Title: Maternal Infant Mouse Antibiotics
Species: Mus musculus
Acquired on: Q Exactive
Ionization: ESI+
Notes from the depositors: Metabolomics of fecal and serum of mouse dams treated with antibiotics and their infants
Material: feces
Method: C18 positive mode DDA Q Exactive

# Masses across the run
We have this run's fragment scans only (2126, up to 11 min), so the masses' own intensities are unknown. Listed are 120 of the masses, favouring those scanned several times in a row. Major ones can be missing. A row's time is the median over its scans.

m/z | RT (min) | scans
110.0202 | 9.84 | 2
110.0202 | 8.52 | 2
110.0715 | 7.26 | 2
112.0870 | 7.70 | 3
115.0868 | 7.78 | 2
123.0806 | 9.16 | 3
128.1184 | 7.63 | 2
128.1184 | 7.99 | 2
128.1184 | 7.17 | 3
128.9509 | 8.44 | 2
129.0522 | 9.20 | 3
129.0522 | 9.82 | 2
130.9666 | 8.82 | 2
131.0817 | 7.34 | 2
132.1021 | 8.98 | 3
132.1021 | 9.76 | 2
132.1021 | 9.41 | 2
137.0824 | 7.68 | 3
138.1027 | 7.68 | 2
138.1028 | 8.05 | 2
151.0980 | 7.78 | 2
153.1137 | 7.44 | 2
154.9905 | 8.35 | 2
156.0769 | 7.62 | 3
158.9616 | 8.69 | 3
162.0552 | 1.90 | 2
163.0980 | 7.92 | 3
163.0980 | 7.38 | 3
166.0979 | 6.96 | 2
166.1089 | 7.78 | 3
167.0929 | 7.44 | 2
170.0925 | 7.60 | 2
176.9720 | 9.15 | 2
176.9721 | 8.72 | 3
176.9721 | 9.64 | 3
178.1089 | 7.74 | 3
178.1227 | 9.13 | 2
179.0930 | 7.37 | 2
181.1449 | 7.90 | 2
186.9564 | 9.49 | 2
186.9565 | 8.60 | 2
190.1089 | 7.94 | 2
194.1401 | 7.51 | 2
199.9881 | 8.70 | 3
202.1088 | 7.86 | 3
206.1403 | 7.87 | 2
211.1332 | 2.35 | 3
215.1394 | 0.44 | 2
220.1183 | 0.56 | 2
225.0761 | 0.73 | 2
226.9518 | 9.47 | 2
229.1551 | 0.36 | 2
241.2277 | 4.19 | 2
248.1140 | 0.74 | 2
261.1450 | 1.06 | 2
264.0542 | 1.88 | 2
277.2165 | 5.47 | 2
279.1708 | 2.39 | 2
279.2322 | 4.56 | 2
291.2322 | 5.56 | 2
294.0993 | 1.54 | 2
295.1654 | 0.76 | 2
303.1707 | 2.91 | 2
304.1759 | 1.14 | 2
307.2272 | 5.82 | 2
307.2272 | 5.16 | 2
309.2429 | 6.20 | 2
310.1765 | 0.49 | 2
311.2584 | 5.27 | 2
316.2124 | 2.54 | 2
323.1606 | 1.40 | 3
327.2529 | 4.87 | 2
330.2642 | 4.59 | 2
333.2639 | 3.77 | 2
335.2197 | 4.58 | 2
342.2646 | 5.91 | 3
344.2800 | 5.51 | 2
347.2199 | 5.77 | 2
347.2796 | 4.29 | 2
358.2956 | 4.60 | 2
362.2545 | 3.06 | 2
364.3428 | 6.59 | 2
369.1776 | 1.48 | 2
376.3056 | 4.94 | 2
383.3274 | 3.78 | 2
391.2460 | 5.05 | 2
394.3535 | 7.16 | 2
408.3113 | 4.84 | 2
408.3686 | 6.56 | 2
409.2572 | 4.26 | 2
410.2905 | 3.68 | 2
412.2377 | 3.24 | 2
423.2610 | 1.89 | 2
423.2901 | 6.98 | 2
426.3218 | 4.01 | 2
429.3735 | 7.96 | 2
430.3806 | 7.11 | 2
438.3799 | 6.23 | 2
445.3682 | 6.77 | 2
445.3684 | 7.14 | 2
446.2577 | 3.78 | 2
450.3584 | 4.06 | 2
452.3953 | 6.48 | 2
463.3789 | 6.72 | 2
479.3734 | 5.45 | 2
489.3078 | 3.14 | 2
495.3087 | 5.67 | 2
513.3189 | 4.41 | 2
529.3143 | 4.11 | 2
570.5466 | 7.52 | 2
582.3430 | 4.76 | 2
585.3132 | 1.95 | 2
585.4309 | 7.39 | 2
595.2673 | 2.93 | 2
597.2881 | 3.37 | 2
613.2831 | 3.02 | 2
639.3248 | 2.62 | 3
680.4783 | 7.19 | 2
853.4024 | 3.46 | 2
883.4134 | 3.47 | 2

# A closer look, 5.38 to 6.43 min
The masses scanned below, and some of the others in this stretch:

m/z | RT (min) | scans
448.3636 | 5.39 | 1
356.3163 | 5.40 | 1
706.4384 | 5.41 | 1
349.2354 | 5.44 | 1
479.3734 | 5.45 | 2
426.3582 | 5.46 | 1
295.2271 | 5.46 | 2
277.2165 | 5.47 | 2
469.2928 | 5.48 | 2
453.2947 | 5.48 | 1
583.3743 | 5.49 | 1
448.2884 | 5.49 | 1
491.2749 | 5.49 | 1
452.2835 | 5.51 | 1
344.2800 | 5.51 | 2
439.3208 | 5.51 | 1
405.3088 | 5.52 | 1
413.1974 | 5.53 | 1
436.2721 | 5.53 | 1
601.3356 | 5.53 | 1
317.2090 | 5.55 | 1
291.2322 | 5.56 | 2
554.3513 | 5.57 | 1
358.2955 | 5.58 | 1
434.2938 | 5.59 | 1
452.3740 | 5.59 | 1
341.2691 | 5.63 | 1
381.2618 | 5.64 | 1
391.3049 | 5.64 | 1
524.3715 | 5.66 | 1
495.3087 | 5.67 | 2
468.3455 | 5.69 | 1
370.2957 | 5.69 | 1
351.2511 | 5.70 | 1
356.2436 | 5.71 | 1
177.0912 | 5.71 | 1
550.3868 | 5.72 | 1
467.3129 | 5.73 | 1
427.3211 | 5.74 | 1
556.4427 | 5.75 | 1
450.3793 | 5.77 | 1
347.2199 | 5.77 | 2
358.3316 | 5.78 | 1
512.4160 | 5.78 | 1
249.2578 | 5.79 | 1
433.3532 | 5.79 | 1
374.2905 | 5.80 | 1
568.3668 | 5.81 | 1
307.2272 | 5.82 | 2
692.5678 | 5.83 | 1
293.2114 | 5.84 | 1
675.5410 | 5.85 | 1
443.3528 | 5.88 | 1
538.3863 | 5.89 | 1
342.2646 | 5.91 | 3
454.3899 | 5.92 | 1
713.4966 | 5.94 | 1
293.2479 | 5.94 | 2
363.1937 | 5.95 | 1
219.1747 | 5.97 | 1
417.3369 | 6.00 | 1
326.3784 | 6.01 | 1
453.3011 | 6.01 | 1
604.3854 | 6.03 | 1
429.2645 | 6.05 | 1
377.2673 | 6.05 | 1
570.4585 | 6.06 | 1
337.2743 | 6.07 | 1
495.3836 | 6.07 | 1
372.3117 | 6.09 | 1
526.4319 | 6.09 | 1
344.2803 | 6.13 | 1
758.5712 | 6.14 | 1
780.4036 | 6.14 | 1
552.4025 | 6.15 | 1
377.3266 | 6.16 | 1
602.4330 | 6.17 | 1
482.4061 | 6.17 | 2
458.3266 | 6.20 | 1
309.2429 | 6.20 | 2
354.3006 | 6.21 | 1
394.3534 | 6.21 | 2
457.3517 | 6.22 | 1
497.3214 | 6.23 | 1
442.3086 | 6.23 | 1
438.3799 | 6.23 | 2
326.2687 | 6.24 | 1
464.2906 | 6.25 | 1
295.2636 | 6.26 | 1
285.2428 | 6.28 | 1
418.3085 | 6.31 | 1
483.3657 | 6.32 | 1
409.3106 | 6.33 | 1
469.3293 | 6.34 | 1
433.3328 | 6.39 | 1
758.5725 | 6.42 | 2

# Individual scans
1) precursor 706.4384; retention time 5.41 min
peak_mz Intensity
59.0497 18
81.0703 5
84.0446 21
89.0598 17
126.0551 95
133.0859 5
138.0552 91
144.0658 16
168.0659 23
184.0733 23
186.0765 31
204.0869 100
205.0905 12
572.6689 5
Low-mass fragments fit 168.0659 C8H10NO3+, 144.0658 C6H10NO3+, 138.0552 C7H8NO2+, 126.0551 C6H8NO2+, 89.0598 C4H9O2+, 84.0446 C4H6NO+, 59.0497 C3H7O+. Possible markers: 89.0598 (polyethylene glycol unit), 84.0446 (glutamate or glutamine fragment).

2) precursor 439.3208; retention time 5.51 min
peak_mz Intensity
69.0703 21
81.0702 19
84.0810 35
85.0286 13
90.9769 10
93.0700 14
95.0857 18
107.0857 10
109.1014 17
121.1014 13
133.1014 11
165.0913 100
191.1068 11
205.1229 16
Low-mass fragments fit 165.0913 C10H13O2+, 133.1014 C10H13+, 109.1014 C8H13+, 107.0857 C8H11+, 95.0857 C7H11+, 93.0700 C7H9+, 85.0286 C4H5O2+, 84.0810 C5H10N+, 81.0702 C6H9+, 69.0703 C5H9+. Possible markers: 84.0810 (lysine or pipecolate immonium).

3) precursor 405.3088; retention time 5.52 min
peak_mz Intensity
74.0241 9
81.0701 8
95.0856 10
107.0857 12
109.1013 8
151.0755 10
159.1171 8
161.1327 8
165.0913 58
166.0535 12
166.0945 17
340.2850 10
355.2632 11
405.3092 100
Low-mass fragments fit 165.0913 C10H13O2+, 161.1327 C12H17+, 159.1171 C12H15+, 151.0755 C9H11O2+, 109.1013 C8H13+, 107.0857 C8H11+, 95.0856 C7H11+, 81.0701 C6H9+, 74.0241 C2H4NO2+.

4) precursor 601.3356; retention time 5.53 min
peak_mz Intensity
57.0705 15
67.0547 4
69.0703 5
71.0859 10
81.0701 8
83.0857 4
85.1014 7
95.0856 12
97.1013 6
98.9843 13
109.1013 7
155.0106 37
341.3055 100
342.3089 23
Probably LPI 18:0, C27H53O12P, as [M+H]+.
Peak formulas, by exact mass:
  m/z 57.0705 C4H9+
  m/z 69.0703 C5H9+
  m/z 71.0859 C5H11+
  m/z 81.0701 C6H9+
  m/z 85.1014 C6H13+
  m/z 95.0856 C7H11+
  m/z 97.1013 C7H13+
  m/z 98.9843 H4O4P+
  m/z 109.1013 C8H13+
  m/z 155.0106 C3H8O5P+
  m/z 341.3055 C21H41O3+

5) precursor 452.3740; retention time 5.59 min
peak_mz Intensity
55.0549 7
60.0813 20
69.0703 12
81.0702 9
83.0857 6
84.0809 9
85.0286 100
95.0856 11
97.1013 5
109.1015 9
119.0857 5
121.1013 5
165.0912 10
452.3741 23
Composition C27H50NO4+; not identified further.
Peak formulas, by exact mass:
  m/z 55.0549 C4H7+
  m/z 60.0813 C3H10N+
  m/z 69.0703 C5H9+
  m/z 81.0702 C6H9+
  m/z 83.0857 C6H11+
  m/z 84.0809 C5H10N+
  m/z 85.0286 C4H5O2+
  m/z 95.0856 C7H11+
  m/z 97.1013 C7H13+
  m/z 109.1015 C8H13+
  m/z 119.0857 C9H11+
  m/z 165.0912 C10H13O2+
  m/z 452.3741 precursor

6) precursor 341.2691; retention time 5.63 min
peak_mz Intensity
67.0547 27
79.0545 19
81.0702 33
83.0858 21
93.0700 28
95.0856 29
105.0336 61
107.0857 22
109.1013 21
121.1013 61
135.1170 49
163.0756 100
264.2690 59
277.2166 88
Likely formula C20H36O4 ([M+H]+, ion C20H37O4+).
Peak formulas, by exact mass:
  m/z 67.0547 C5H7+
  m/z 79.0545 C6H7+
  m/z 81.0702 C6H9+
  m/z 83.0858 C6H11+
  m/z 93.0700 C7H9+
  m/z 95.0856 C7H11+
  m/z 105.0336 C7H5O+
  m/z 107.0857 C8H11+
  m/z 109.1013 C8H13+
  m/z 135.1170 C10H15+
  m/z 163.0756 C10H11O2+
  m/z 277.2166 C18H29O2+

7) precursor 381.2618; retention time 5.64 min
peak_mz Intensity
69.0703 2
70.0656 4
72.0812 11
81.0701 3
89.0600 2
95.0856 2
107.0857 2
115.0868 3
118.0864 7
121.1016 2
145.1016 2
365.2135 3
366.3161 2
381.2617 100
Low-mass fragments fit 145.1016 C11H13+, 118.0864 C5H12NO2+, 115.0868 C5H11N2O+, 107.0857 C8H11+, 95.0856 C7H11+, 89.0600 C4H9O2+, 81.0701 C6H9+, 72.0812 C4H10N+, 70.0656 C4H8N+, 69.0703 C5H9+. Possible markers: 70.0656 (proline immonium).

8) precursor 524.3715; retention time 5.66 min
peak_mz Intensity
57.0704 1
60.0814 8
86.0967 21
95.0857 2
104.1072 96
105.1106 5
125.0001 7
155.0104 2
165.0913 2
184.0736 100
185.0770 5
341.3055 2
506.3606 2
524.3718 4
Level 3: LPC 18:0 | C26H54NO7P | [M+H]+.
Peak formulas, by exact mass:
  m/z 60.0814 C3H10N+
  m/z 86.0967 C5H12N+
  m/z 104.1072 C5H14NO+
  m/z 125.0001 C2H6O4P+
  m/z 184.0736 C5H15NO4P+
  m/z 524.3718 precursor

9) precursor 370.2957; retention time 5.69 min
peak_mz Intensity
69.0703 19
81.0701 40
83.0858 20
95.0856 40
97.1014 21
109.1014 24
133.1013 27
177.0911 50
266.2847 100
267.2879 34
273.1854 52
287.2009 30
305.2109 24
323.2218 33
Composition C21H40NO4+; not identified further.
Peak formulas, by exact mass:
  m/z 69.0703 C5H9+
  m/z 81.0701 C6H9+
  m/z 83.0858 C6H11+
  m/z 95.0856 C7H11+
  m/z 97.1014 C7H13+
  m/z 109.1014 C8H13+
  m/z 133.1013 C10H13+
  m/z 177.0911 C11H13O2+
  m/z 266.2847 C18H36N+

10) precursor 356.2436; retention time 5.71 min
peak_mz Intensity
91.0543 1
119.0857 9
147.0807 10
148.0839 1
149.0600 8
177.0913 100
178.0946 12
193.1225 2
Best structure, with high confidence: Piperonyl butoxide, CCCCOCCOCCOCc1cc2c(cc1CCC)OCO2 (C19H30O5, [M+NH4]+).
Chance of each structure for C19H30O5 [M+NH4]+:
  0.92 Piperonyl butoxide, CCCCOCCOCCOCc1cc2c(cc1CCC)OCO2
  0.08 other
Peak formulas, by exact mass:
  m/z 119.0857 C9H11+
  m/z 147.0807 C10H11O+
  m/z 149.0600 C9H9O2+
  m/z 177.0913 C11H13O2+

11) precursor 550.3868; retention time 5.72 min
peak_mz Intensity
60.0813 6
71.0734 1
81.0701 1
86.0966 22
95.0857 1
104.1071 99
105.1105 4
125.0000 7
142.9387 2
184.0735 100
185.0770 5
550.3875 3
Fragments are those of a lysophosphatidylcholine. Mass fits LPC 20:1, C28H56NO7P, as [M+H]+.
Peak formulas, by exact mass:
  m/z 60.0813 C3H10N+
  m/z 86.0966 C5H12N+
  m/z 104.1071 C5H14NO+
  m/z 125.0000 C2H6O4P+
  m/z 184.0735 C5H15NO4P+
  m/z 550.3875 precursor

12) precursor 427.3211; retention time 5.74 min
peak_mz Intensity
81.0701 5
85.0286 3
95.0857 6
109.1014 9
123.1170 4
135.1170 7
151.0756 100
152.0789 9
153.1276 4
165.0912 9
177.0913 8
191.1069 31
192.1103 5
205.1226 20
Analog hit: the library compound | CC(C)=CCCC(C)=CCCC(C)=CCC=C(C)CCc1cc(O)cc(O)c1O | [M+H]+ | delta +28.0313 | +C2H4. Ion C28H43O3+, neutral C28H42O3. Treat the relationship as a lead only.
Peak formulas, by exact mass:
  m/z 81.0701 C6H9+
  m/z 95.0857 C7H11+
  m/z 109.1014 C8H13+
  m/z 123.1170 C9H15+
  m/z 135.1170 C10H15+
  m/z 151.0756 C9H11O2+
  m/z 153.1276 C10H17O+
  m/z 165.0912 C10H13O2+
  m/z 177.0913 C11H13O2+
  m/z 191.1069 C12H15O2+
  m/z 205.1226 C13H17O2+

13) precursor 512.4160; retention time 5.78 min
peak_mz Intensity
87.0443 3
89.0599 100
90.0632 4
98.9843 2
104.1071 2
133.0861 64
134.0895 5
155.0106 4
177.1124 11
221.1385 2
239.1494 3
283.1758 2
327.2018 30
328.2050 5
Likely formula C26H54O8 ([M+NH4]+, ion C26H58NO8+).
Peak formulas, by exact mass:
  m/z 89.0599 C4H9O2+
  m/z 133.0861 C6H13O3+
  m/z 177.1124 C8H17O4+
  m/z 327.2018 C14H31O8+

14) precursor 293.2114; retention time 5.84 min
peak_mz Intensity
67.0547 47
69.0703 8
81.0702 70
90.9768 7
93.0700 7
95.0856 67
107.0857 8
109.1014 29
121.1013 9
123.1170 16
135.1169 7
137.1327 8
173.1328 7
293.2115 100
Composition C18H29O3+; not identified further.
Peak formulas, by exact mass:
  m/z 67.0547 C5H7+
  m/z 69.0703 C5H9+
  m/z 81.0702 C6H9+
  m/z 93.0700 C7H9+
  m/z 95.0856 C7H11+
  m/z 107.0857 C8H11+
  m/z 109.1014 C8H13+
  m/z 123.1170 C9H15+
  m/z 135.1169 C10H15+
  m/z 137.1327 C10H17+
  m/z 173.1328 C13H17+
  m/z 293.2115 precursor

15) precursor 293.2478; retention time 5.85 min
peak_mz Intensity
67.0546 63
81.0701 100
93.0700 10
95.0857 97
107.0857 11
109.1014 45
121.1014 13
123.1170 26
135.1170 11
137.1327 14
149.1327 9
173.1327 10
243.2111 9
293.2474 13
Composition C19H33O2+; not identified further.
Peak formulas, by exact mass:
  m/z 67.0546 C5H7+
  m/z 81.0701 C6H9+
  m/z 93.0700 C7H9+
  m/z 95.0857 C7H11+
  m/z 107.0857 C8H11+
  m/z 109.1014 C8H13+
  m/z 123.1170 C9H15+
  m/z 135.1170 C10H15+
  m/z 137.1327 C10H17+
  m/z 149.1327 C11H17+
  m/z 243.2111 C18H27+
  m/z 293.2474 precursor

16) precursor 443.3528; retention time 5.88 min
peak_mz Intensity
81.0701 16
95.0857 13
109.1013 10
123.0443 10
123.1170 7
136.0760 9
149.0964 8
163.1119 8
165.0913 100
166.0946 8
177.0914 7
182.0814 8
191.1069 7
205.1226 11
Composition C29H47O3+; not identified further.
Peak formulas, by exact mass:
  m/z 81.0701 C6H9+
  m/z 95.0857 C7H11+
  m/z 109.1013 C8H13+
  m/z 123.0443 C7H7O2+
  m/z 123.1170 C9H15+
  m/z 149.0964 C10H13O+
  m/z 163.1119 C11H15O+
  m/z 165.0913 C10H13O2+
  m/z 177.0914 C11H13O2+
  m/z 191.1069 C12H15O2+
  m/z 205.1226 C13H17O2+

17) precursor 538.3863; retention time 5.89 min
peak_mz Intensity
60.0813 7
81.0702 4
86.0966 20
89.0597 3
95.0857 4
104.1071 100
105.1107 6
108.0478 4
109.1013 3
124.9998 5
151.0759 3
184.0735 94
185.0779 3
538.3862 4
Lipid: LPC 19:0 (C27H56NO7P, [M+H]+).
Peak formulas, by exact mass:
  m/z 60.0813 C3H10N+
  m/z 86.0966 C5H12N+
  m/z 95.0857 C7H11+
  m/z 104.1071 C5H14NO+
  m/z 124.9998 C2H6O4P+
  m/z 184.0735 C5H15NO4P+
  m/z 538.3862 precursor

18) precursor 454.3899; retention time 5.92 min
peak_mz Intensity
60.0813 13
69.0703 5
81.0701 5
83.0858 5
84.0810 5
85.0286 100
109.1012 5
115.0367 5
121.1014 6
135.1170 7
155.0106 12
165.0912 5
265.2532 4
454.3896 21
Lipid: CAR 20:1 (C27H51NO4, [M+H]+).
Peak formulas, by exact mass:
  m/z 60.0813 C3H10N+
  m/z 69.0703 C5H9+
  m/z 81.0701 C6H9+
  m/z 83.0858 C6H11+
  m/z 84.0810 C5H10N+
  m/z 85.0286 C4H5O2+
  m/z 109.1012 C8H13+
  m/z 135.1170 C10H15+
  m/z 165.0912 C10H13O2+
  m/z 265.2532 C18H33O+
  m/z 454.3896 precursor

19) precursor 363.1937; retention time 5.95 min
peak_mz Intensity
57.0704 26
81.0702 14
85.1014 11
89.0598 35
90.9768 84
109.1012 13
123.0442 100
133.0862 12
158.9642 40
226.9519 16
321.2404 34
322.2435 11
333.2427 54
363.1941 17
Composition C19H32KO4+; not identified further. This ion alone may not settle the call.

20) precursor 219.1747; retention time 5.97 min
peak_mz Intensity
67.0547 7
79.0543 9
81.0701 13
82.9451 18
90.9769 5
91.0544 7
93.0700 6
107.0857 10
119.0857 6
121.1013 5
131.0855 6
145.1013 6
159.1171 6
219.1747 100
Composition C15H23O+; not identified further.
Peak formulas, by exact mass:
  m/z 67.0547 C5H7+
  m/z 79.0543 C6H7+
  m/z 81.0701 C6H9+
  m/z 91.0544 C7H7+
  m/z 93.0700 C7H9+
  m/z 107.0857 C8H11+
  m/z 119.0857 C9H11+
  m/z 131.0855 C10H11+ (loss of C5H12O)
  m/z 145.1013 C11H13+ (loss of C4H10O)
  m/z 159.1171 C12H15+ (loss of C3H8O)
  m/z 219.1747 precursor

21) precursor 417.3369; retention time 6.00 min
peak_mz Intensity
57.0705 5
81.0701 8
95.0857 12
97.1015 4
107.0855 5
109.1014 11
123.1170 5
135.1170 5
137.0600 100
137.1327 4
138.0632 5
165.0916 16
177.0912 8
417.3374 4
Composition C27H45O3+; not identified further. A better scan would help confirm this.
Peak formulas, by exact mass:
  m/z 57.0705 C4H9+
  m/z 81.0701 C6H9+
  m/z 95.0857 C7H11+
  m/z 97.1015 C7H13+
  m/z 107.0855 C8H11+
  m/z 109.1014 C8H13+
  m/z 123.1170 C9H15+
  m/z 135.1170 C10H15+
  m/z 137.0600 C8H9O2+
  m/z 137.1327 C10H17+
  m/z 165.0916 C10H13O2+
  m/z 177.0912 C11H13O2+
  m/z 417.3374 precursor

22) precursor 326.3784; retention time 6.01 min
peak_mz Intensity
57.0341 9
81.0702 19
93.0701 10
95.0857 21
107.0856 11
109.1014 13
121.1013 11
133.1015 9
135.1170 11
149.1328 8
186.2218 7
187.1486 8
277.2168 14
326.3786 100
Composition C22H48N+; not identified further. A better scan would help confirm this.

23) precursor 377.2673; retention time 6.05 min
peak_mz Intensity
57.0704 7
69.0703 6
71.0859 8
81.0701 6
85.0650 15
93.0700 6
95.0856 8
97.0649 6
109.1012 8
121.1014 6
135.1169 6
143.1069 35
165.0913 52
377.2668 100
Low-mass fragments fit 165.0913 C10H13O2+, 143.1069 C8H15O2+, 135.1169 C10H15+, 109.1012 C8H13+, 97.0649 C6H9O+, 95.0856 C7H11+, 93.0700 C7H9+, 85.0650 C5H9O+, 81.0701 C6H9+, 71.0859 C5H11+, 69.0703 C5H9+, 57.0704 C4H9+.

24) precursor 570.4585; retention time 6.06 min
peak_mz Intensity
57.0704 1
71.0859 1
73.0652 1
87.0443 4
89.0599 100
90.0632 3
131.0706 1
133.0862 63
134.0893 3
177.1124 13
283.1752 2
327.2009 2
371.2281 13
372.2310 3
Likely formula C29H60O9 ([M+NH4]+, ion C29H64NO9+).
Chance of each structure for C29H60O9 [M+NH4]+:
  0.26 CCCCCCCCCCCC(C)OCCOCCOCCOCCOCCOCCOCCOCCO
  0.14 CCCCCCCCCCCCCOCCOCCOCCOCCOCCOCCOCCOCCO
  0.04 CCCCCCCCCCC(CC)OCCOCCOCCOCCOCCOCCOCCOCCO (in silico)
  0.03 CCCCCCC(CCCCCC)OCCOCCOCCOCCOCCOCCOCCOCCO (in silico)
  0.53 other
Peak formulas, by exact mass:
  m/z 89.0599 C4H9O2+
  m/z 133.0862 C6H13O3+
  m/z 177.1124 C8H17O4+
  m/z 371.2281 C16H35O9+

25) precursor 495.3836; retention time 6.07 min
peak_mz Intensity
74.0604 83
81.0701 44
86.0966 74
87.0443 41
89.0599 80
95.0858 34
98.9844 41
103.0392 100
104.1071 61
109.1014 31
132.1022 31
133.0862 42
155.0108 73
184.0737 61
Low-mass fragments fit 133.0862 C6H13O3+, 132.1022 C6H14NO2+, 109.1014 C8H13+, 104.1071 C5H14NO+, 103.0392 C4H7O3+, 95.0858 C7H11+, 89.0599 C4H9O2+, 87.0443 C4H7O2+, 86.0966 C5H12N+, 81.0701 C6H9+, 74.0604 C3H8NO+. Possible markers: 133.0862 (polyethylene glycol unit), 104.1071 (choline), 89.0599 (polyethylene glycol unit).

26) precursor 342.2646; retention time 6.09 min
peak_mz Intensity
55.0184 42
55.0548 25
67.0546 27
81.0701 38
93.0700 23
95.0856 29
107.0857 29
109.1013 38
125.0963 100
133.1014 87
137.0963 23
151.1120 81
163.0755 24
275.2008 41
Composition C19H36NO4+; not identified further.
Peak formulas, by exact mass:
  m/z 55.0184 C3H3O+
  m/z 55.0548 C4H7+
  m/z 67.0546 C5H7+
  m/z 81.0701 C6H9+
  m/z 93.0700 C7H9+
  m/z 95.0856 C7H11+
  m/z 107.0857 C8H11+
  m/z 109.1013 C8H13+
  m/z 125.0963 C8H13O+
  m/z 133.1014 C10H13+
  m/z 137.0963 C9H13O+
  m/z 151.1120 C10H15O+
  m/z 163.0755 C10H11O2+
  m/z 275.2008 C18H27O2+

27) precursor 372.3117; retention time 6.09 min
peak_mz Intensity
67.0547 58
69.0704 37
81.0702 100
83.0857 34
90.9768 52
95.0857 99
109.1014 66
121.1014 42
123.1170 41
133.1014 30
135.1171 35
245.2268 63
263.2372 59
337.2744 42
Level 3: C21H38O4 | [M+NH4]+ | MG 18:2 or isomer. Double-bond position and branching are not determined.
Peak formulas, by exact mass:
  m/z 81.0702 C6H9+
  m/z 83.0857 C6H11+
  m/z 95.0857 C7H11+
  m/z 109.1014 C8H13+
  m/z 123.1170 C9H15+
  m/z 133.1014 C10H13+
  m/z 135.1171 C10H15+
  m/z 245.2268 C18H29+
  m/z 263.2372 C18H31O+
  m/z 337.2744 C21H37O3+ (loss of H2O + NH3)

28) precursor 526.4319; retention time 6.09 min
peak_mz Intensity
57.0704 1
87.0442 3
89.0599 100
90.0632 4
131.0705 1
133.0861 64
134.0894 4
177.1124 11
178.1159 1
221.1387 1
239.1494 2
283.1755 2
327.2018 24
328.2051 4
Likely formula C27H56O8 ([M+NH4]+, ion C27H60NO8+).
Chance of each structure for C27H56O8 [M+NH4]+:
  0.19 CCCCCCCCCCCCCOCCOCCOCCOCCOCCOCCOCCO
  0.10 CCCCCCCCCCCC(C)OCCOCCOCCOCCOCCOCCOCCO (in silico)
  0.71 other
Peak formulas, by exact mass:
  m/z 327.2018 C14H31O8+

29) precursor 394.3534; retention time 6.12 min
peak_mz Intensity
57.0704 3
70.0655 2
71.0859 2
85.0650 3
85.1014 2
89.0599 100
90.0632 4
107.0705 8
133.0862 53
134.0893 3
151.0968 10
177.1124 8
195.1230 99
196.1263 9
Likely formula C21H44O5 ([M+NH4]+, ion C21H48NO5+). Likely class: Organooxygen compounds.
Chance of each structure for C21H44O5 [M+NH4]+:
  0.13 2-[2-[2-(2-tridecoxyethoxy)ethoxy]ethoxy]ethanol, CCCCCCCCCCCCCOCCOCCOCCOCCO
  0.06 2-[2-[2-(2-tridecan-7-yloxyethoxy)ethoxy]ethoxy]ethanol, CCCCCCC(CCCCCC)OCCOCCOCCOCCO
  0.04 CCCCCCCCCCCC(C)OCCOCCOCCOCCO (in silico)
  0.77 other
Peak formulas, by exact mass:
  m/z 107.0705 C4H11O3+
  m/z 151.0968 C6H15O4+
  m/z 195.1230 C8H19O5+

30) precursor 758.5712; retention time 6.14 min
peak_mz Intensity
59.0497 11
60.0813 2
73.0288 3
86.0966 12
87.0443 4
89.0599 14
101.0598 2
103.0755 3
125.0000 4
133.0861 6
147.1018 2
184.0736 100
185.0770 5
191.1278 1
phosphatidylcholine; PC 34:2; C42H80NO8P; [M+H]+.
Peak formulas, by exact mass:
  m/z 59.0497 C3H7O+
  m/z 86.0966 C5H12N+
  m/z 125.0000 C2H6O4P+
  m/z 184.0736 C5H15NO4P+

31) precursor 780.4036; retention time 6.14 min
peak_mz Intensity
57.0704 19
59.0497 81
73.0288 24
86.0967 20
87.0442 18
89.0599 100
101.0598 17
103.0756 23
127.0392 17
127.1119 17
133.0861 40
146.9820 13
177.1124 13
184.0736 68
Low-mass fragments fit 133.0861 C6H13O3+, 127.1119 C8H15O+, 127.0392 C6H7O3+, 103.0756 C5H11O2+, 101.0598 C5H9O2+, 89.0599 C4H9O2+, 87.0442 C4H7O2+, 86.0967 C5H12N+, 73.0288 C3H5O2+, 59.0497 C3H7O+, 57.0704 C4H9+. Possible markers: 133.0861 (polyethylene glycol unit), 89.0599 (polyethylene glycol unit).

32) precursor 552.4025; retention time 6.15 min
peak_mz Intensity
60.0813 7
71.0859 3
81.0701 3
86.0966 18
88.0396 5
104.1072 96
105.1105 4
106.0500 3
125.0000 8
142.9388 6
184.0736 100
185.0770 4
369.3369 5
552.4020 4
Level 3: LPC 20:0 | C28H58NO7P | [M+H]+. Branching and the place of the chain on the backbone are not determined.
Peak formulas, by exact mass:
  m/z 60.0813 C3H10N+
  m/z 86.0966 C5H12N+
  m/z 88.0396 C3H6NO2+
  m/z 104.1072 C5H14NO+
  m/z 125.0000 C2H6O4P+
  m/z 184.0736 C5H15NO4P+
  m/z 369.3369 C23H45O3+
  m/z 552.4020 precursor

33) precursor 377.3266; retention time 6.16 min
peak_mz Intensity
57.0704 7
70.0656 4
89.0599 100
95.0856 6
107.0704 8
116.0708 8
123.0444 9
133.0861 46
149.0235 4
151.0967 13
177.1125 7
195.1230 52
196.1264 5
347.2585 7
Comes out with scan 29, and the two masses fit one molecule, C21H44O5, as [M+NH4]+ there and [M+H]+ here. [M+H]+ of C21H44O5; a weak lead is 2-[2-[2-(2-tridecoxyethoxy)ethoxy]ethoxy]ethanol, CCCCCCCCCCCCCOCCOCCOCCOCCO or something close to it.
Peak formulas, by exact mass:
  m/z 57.0704 C4H9+
  m/z 95.0856 C7H11+
  m/z 107.0704 C4H11O3+
  m/z 151.0967 C6H15O4+
  m/z 195.1230 C8H19O5+

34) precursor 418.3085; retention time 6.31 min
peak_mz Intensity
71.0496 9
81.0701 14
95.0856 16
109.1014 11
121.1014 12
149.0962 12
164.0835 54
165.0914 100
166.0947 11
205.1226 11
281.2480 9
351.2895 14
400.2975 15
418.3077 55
Mass differences fit H2O to 400.2975. Formula candidates: C22H45NO4P+ 0.54. The first would be C22H44NO4P as [M+H]+. Under C22H45NO4P+: fragments: 400.2975 C22H43NO3P+, 149.0962 C10H13O+, 109.1014 C8H13+, 95.0856 C7H11+, 81.0701 C6H9+, 71.0496 C4H7O+.

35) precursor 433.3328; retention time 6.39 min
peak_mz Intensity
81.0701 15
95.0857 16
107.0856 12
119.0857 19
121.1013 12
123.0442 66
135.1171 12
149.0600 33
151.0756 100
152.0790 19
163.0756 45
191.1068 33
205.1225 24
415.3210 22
Formula candidates: C27H45O4+ 0.77. Under C27H45O4+: assigned product ions: 415.3210 C27H43O3+, 205.1225 C13H17O2+, 191.1068 C12H15O2+, 163.0756 C10H11O2+, 151.0756 C9H11O2+, 149.0600 C9H9O2+, 135.1171 C10H15+, 123.0442 C7H7O2+, 119.0857 C9H11+, 107.0856 C8H11+, 95.0857 C7H11+, 81.0701 C6H9+.

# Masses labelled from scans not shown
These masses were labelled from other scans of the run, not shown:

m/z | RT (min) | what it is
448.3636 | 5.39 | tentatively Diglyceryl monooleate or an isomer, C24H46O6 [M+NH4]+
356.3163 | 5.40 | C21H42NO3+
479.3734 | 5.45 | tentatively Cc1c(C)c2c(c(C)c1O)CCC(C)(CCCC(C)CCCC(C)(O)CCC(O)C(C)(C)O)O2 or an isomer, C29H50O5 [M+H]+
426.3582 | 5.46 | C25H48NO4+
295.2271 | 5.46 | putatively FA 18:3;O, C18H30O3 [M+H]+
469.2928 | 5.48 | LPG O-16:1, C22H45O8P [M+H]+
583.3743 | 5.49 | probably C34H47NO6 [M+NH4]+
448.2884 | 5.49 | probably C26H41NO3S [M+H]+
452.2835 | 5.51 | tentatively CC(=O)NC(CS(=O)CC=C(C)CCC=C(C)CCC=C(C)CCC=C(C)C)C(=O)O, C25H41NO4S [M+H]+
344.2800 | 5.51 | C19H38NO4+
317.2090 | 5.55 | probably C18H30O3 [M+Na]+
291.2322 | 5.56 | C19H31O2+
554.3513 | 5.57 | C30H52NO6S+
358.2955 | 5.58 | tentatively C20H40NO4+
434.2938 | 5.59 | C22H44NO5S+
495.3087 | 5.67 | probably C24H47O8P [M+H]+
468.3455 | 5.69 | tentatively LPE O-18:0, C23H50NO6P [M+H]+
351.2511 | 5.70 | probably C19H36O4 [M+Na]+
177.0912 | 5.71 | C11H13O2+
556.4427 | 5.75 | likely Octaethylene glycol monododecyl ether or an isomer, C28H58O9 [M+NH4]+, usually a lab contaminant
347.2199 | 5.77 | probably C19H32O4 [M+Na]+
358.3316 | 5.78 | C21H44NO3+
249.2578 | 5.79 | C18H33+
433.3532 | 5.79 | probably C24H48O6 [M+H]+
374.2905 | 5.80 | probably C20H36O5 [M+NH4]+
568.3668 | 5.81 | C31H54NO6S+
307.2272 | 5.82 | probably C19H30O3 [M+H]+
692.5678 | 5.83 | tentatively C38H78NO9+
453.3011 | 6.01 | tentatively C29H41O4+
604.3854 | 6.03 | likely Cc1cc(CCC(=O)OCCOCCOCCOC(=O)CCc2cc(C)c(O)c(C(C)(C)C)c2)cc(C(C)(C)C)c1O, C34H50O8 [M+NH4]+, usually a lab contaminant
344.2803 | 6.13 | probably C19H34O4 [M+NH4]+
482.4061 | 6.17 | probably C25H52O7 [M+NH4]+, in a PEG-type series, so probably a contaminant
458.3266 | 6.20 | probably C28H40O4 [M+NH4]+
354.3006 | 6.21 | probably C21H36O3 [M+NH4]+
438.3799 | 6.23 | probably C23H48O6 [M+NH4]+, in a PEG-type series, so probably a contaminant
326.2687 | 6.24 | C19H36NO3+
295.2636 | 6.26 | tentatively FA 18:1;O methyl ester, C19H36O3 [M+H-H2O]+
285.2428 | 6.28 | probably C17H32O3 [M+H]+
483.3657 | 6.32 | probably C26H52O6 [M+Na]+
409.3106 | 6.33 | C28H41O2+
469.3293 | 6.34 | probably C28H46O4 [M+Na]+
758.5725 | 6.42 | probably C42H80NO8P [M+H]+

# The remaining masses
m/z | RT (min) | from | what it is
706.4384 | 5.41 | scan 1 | unknown
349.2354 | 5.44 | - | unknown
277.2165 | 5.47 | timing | probably [M+H-H2O]+ of the molecule that gives 295.2271 (putatively FA 18:3;O)
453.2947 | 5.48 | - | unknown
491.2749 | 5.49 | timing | probably [M+Na]+ of the molecule that gives 469.2928 (LPG O-16:1)
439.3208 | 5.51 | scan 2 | unknown
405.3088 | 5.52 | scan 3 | unknown
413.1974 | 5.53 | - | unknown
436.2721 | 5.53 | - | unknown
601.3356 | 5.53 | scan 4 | likely LPI 18:0, C27H53O12P [M+H]+
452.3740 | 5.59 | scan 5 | C27H50NO4+
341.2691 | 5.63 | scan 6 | probably C20H36O4 [M+H]+
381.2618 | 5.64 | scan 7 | unknown
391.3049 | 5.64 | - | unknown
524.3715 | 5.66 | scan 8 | LPC 18:0, C26H54NO7P [M+H]+
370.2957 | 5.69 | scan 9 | C21H40NO4+
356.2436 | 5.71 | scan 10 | Piperonyl butoxide, C19H30O5 [M+NH4]+
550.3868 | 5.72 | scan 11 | LPC 20:1, C28H56NO7P [M+H]+
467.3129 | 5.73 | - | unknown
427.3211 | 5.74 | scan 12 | probably C28H42O3 [M+H]+
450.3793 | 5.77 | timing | probably [M+NH4]+ of the molecule that gives 433.3532 (C24H48O6)
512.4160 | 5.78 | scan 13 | probably C26H54O8 [M+NH4]+, in a PEG-type series, so probably a contaminant
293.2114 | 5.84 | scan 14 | C18H29O3+
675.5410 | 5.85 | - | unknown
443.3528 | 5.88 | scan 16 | C29H47O3+
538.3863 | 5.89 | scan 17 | LPC 19:0, C27H56NO7P [M+H]+
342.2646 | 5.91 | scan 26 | C19H36NO4+
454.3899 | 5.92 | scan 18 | CAR 20:1, C27H51NO4 [M+H]+
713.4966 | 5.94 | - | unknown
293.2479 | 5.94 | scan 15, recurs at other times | C19H33O2+ (perhaps background, or a peak's tail)
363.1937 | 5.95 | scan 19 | probably C19H32KO4+
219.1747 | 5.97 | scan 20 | C15H23O+
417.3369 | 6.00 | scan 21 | probably C27H45O3+
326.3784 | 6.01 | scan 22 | probably C22H48N+
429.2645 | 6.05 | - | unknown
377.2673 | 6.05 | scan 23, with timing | probably [M+Na]+ of the molecule that gives 372.3117 (tentatively MG 18:2 or an isomer)
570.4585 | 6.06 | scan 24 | probably C29H60O9 [M+NH4]+, in a PEG-type series, so probably a contaminant
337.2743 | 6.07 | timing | probably [M+H-H2O]+ of the molecule that gives 372.3117 (tentatively MG 18:2 or an isomer)
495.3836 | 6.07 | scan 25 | unknown
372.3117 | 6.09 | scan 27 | tentatively MG 18:2 or an isomer, C21H38O4 [M+NH4]+
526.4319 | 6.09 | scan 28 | probably C27H56O8 [M+NH4]+, in a PEG-type series, so probably a contaminant
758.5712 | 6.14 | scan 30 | PC 34:2, C42H80NO8P [M+H]+
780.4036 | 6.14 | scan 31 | unknown
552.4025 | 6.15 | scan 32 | LPC 20:0, C28H58NO7P [M+H]+
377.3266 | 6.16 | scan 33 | tentatively 2-[2-[2-(2-tridecoxyethoxy)ethoxy]ethoxy]ethanol or an isomer, C21H44O5 [M+H]+, usually a lab contaminant
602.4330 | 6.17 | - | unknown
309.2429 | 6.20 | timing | probably [M+H-H2O]+ of the molecule that gives 344.2803 (C19H34O4)
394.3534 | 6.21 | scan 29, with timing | probably [M+NH4]+ of the molecule that gives 377.3266 (C21H44O5), usually a lab contaminant
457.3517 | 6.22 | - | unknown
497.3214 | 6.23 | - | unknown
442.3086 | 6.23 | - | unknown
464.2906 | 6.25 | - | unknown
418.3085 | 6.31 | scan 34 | unknown
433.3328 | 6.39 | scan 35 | unknown

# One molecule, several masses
- At 5.46 min, 2 masses probably come from one molecule, putatively FA 18:3;O (C18H30O3): 295.2271 [M+H]+ and 277.2165 [M+H-H2O]+.
- At 5.48 min, 2 masses probably come from one molecule, LPG O-16:1 (C22H45O8P): 469.2928 [M+H]+ and 491.2749 [M+Na]+.
- At 5.79 min, 2 masses probably come from one molecule, C24H48O6: 433.3532 [M+H]+ and 450.3793 [M+NH4]+.
- At 6.09 min, 3 masses probably come from one molecule, tentatively MG 18:2 or an isomer (C21H38O4): 372.3117 [M+NH4]+, 377.2673 [M+Na]+ and 337.2743 [M+H-H2O]+.
- At 6.13 min, 2 masses probably come from one molecule, C19H34O4: 344.2803 [M+NH4]+ and 309.2429 [M+H-H2O]+.
- At 6.16 min, 2 masses probably come from one molecule, tentatively 2-[2-[2-(2-tridecoxyethoxy)ethoxy]ethoxy]ethanol or an isomer (C21H44O5), usually a lab contaminant: 377.3266 [M+H]+ and 394.3534 [M+NH4]+.